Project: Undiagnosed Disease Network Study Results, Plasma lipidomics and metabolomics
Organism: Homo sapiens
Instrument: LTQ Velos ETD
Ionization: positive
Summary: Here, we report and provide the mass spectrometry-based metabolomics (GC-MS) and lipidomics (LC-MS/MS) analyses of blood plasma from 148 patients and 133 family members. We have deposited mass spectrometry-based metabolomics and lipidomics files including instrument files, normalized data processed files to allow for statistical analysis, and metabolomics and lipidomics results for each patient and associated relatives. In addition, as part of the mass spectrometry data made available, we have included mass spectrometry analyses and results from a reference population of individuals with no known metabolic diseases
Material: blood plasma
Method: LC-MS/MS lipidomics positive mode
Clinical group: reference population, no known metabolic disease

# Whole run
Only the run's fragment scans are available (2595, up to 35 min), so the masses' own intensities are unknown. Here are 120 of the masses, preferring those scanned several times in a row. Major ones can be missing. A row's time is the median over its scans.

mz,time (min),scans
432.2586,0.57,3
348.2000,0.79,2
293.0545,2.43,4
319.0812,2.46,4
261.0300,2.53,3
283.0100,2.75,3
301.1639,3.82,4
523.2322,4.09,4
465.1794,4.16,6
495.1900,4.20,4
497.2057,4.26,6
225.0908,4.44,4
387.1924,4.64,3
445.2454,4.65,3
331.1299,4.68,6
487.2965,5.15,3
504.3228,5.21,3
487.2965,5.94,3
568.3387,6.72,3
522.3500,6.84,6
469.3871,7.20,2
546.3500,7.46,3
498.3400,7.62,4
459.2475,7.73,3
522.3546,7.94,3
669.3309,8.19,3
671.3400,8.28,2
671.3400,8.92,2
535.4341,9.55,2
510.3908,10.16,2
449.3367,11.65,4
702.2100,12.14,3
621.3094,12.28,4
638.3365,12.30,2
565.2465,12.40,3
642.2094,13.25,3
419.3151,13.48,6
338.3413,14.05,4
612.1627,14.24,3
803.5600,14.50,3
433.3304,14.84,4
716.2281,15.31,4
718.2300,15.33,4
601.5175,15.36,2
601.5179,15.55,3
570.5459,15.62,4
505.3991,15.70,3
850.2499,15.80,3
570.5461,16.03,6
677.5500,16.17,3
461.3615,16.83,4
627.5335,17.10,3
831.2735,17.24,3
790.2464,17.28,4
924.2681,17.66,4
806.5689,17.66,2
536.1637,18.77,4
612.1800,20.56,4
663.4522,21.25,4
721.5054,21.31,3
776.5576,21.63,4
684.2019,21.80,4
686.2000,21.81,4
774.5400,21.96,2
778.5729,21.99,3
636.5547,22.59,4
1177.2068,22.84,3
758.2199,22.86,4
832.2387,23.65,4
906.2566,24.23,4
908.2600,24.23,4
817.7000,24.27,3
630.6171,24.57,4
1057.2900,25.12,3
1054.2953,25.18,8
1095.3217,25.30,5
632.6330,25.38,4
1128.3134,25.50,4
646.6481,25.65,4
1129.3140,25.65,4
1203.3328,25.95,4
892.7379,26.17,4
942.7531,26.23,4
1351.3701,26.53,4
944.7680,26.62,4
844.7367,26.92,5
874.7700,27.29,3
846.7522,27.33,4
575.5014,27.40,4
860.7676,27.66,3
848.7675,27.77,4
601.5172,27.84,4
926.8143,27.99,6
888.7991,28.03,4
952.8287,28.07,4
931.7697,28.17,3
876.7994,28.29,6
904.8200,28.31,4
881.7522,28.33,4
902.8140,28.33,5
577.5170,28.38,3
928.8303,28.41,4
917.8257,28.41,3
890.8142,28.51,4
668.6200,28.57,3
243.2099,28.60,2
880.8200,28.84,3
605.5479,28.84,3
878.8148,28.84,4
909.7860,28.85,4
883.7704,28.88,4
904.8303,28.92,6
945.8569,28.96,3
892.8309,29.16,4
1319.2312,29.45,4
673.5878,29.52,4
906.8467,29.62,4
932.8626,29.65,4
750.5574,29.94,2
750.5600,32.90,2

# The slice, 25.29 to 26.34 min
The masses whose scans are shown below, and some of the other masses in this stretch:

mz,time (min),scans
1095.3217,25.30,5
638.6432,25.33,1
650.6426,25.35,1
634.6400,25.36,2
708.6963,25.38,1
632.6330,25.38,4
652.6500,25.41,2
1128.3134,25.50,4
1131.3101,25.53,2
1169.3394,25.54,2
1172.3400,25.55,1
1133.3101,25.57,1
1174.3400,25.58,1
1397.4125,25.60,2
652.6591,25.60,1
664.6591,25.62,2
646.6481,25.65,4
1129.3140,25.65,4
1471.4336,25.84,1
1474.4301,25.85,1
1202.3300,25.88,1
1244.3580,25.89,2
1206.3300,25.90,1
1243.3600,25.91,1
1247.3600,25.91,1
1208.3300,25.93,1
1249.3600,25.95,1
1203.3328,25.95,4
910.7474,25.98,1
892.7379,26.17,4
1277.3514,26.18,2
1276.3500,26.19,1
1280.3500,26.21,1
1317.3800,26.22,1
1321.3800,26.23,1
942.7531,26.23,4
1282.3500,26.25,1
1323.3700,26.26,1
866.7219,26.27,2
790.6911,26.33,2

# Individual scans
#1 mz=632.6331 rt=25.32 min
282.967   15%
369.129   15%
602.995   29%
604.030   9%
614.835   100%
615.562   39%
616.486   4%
Tentative composition C42H82NO2+. This scan alone may not settle the call. Much of the strong signal is not assigned to this ion.

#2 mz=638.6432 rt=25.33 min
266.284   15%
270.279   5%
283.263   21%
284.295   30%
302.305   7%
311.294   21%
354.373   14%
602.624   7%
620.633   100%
Losses from the precursor: H2O to 620.633. Probably Cer 41:0;O2, C41H83NO3, as [M+H]+.

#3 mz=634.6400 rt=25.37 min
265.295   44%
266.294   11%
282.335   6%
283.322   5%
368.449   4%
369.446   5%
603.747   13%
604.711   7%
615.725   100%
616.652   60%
Tentative composition C42H82NO2+. What was isolated is the M+2 isotope of that ion.

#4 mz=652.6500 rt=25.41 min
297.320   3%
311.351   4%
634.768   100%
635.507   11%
Tentative composition C42H84NO3+. What was isolated is the M+2 isotope of that ion.

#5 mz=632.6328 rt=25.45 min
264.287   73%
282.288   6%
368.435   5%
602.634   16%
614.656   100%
Tentative composition C42H82NO2+. This scan alone may not settle the call. Much of the strong signal is not assigned to this ion.

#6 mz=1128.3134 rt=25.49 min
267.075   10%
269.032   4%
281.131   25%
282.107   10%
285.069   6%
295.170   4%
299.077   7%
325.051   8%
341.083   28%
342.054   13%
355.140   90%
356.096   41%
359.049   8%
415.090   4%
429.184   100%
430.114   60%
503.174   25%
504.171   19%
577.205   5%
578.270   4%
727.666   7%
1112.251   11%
Reads as siloxane background ion. This scan alone may not settle the call.

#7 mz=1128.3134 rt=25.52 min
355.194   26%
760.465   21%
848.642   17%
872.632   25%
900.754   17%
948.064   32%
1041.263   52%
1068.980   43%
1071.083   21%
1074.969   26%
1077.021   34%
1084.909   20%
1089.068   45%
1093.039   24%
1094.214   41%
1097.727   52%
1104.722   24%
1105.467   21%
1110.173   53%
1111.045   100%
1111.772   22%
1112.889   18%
Reads as siloxane background ion. This scan alone may not settle the call.

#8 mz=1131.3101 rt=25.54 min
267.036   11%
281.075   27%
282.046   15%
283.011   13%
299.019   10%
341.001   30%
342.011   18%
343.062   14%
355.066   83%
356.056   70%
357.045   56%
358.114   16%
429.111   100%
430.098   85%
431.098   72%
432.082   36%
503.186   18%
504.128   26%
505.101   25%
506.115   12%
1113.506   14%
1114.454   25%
Reads as siloxane background ion. This scan alone may not settle the call.

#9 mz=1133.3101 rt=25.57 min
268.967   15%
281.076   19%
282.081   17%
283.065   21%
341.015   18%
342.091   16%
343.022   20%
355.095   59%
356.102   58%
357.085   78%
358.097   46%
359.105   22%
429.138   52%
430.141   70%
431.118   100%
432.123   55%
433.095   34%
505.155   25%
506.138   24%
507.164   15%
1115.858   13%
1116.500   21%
Reads as siloxane background ion. This scan alone may not settle the call.

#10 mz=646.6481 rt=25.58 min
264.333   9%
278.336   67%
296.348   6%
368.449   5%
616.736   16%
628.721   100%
Composition C43H84NO2+; not identified further. This scan alone may not settle the call. Much of the strong signal is not assigned to this ion.

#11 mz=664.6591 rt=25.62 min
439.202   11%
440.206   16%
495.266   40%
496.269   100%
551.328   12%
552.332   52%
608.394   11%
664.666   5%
Tentative composition C43H86NO3+. Much of the strong signal is not assigned to this ion.

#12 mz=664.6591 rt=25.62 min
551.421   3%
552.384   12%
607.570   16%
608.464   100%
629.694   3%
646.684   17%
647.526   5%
Tentative composition C43H86NO3+. Much of the strong signal is not assigned to this ion.

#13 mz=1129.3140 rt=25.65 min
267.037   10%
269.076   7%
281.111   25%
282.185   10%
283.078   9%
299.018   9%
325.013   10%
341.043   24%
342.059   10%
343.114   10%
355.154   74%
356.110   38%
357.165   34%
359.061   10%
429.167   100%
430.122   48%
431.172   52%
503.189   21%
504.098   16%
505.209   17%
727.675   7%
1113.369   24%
Reads as siloxane background ion. This scan alone may not settle the call.

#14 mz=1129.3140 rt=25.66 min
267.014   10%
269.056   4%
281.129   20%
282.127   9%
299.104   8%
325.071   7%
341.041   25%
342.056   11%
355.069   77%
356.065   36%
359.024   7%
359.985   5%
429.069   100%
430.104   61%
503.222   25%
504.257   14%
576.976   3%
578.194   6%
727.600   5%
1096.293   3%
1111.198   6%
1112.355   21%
Reads as siloxane background ion. This scan alone may not settle the call.

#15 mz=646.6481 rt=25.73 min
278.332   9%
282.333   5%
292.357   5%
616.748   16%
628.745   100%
Reads as inorganic or metal-containing ion.

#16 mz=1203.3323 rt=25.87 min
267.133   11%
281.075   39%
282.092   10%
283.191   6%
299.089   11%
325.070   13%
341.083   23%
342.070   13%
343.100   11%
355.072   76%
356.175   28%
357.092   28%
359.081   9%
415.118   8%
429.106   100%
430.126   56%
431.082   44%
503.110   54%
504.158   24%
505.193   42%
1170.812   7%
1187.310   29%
Reads as siloxane background ion. This scan alone may not settle the call.

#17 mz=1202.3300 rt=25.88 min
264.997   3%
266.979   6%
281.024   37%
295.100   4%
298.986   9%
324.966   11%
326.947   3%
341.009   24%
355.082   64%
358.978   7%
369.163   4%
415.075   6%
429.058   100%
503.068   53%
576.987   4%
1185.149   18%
Reads as siloxane background ion. This scan alone may not settle the call.

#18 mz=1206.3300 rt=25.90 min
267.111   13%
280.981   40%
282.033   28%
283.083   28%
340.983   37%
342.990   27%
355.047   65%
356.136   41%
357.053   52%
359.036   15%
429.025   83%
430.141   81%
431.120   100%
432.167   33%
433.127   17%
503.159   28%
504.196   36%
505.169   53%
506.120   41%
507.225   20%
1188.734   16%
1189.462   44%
Reads as siloxane background ion. This scan alone may not settle the call.

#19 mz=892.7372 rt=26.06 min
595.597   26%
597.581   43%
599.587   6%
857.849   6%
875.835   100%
Tentative composition C57H98NO6+. Much of the strong signal is not assigned to this ion.

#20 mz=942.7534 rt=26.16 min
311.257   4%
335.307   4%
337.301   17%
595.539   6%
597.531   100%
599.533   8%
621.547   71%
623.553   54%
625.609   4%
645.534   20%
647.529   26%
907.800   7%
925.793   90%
Tentative composition C61H100NO6+.

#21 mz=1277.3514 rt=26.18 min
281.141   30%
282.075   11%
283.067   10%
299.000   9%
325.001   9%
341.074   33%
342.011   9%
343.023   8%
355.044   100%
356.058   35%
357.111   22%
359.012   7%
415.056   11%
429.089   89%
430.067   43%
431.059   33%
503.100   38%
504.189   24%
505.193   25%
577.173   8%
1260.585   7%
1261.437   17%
Reads as siloxane background ion. This scan alone may not settle the call.

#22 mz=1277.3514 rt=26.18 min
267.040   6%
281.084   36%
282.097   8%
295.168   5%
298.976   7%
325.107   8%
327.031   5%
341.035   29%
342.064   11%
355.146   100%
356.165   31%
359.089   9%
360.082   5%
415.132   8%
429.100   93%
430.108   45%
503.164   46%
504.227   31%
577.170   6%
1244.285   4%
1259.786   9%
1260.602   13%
Reads as siloxane background ion. This scan alone may not settle the call.

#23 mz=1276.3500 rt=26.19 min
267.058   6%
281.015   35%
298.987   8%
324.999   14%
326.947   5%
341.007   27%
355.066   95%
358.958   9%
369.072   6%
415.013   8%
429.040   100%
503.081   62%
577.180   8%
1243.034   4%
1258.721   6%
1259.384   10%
Reads as siloxane background ion. This scan alone may not settle the call.

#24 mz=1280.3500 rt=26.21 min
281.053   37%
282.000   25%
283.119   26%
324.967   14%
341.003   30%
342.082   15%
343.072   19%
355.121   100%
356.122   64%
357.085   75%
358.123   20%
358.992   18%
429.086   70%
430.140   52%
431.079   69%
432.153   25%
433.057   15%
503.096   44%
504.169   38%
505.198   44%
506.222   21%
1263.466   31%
Reads as siloxane background ion. This scan alone may not settle the call.

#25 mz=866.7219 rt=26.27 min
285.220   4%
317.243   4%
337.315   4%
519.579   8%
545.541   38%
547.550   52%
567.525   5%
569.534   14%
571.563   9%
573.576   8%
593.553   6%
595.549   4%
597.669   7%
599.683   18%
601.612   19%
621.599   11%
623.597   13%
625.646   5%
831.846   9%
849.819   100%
Tentative composition C55H96NO6+.

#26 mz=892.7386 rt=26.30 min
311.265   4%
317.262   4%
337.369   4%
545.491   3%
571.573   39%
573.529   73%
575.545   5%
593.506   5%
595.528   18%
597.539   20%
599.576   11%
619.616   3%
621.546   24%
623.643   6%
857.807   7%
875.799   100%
Tentative composition C57H98NO6+.

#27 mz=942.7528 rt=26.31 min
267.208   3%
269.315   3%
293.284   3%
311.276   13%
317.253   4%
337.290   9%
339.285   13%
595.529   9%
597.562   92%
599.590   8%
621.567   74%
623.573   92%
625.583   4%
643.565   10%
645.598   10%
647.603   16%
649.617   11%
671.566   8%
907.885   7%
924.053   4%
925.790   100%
Tentative composition C61H100NO6+.

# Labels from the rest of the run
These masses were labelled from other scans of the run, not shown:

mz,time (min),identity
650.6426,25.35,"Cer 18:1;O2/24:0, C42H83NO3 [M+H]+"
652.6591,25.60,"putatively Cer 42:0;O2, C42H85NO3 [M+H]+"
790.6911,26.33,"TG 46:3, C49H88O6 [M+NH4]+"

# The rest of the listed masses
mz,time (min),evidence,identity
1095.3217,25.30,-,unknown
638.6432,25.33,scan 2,"likely Cer 41:0;O2, C41H83NO3 [M+H]+"
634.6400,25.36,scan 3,perhaps an isotope peak of C42H82NO2+
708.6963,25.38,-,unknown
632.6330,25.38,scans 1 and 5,tentatively C42H82NO2+ (the spectrum may be mixed)
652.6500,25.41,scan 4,perhaps an isotope peak of C42H84NO3+
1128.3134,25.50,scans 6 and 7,probably a siloxane background ion
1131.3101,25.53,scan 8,probably a siloxane background ion
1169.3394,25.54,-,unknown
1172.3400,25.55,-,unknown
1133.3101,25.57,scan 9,probably a siloxane background ion
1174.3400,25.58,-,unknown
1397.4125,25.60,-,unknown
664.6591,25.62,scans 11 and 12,tentatively C43H86NO3+ (the spectrum may be mixed)
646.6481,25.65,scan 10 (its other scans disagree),probably C43H84NO2+ (the spectrum may be mixed)
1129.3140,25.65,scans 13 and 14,probably a siloxane background ion
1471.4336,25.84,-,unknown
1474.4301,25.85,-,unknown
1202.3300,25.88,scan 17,probably a siloxane background ion
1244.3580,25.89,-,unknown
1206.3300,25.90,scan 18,probably a siloxane background ion
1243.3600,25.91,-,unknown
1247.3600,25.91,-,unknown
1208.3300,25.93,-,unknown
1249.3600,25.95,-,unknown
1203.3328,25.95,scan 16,probably a siloxane background ion
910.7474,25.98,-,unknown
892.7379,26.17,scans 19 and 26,tentatively C57H98NO6+ (the spectrum may be mixed)
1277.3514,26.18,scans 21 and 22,probably a siloxane background ion
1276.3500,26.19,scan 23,probably a siloxane background ion
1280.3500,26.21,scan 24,probably a siloxane background ion
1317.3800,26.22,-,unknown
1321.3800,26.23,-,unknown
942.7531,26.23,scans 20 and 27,tentatively C61H100NO6+
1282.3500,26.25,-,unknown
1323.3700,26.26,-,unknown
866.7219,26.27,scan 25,tentatively C55H96NO6+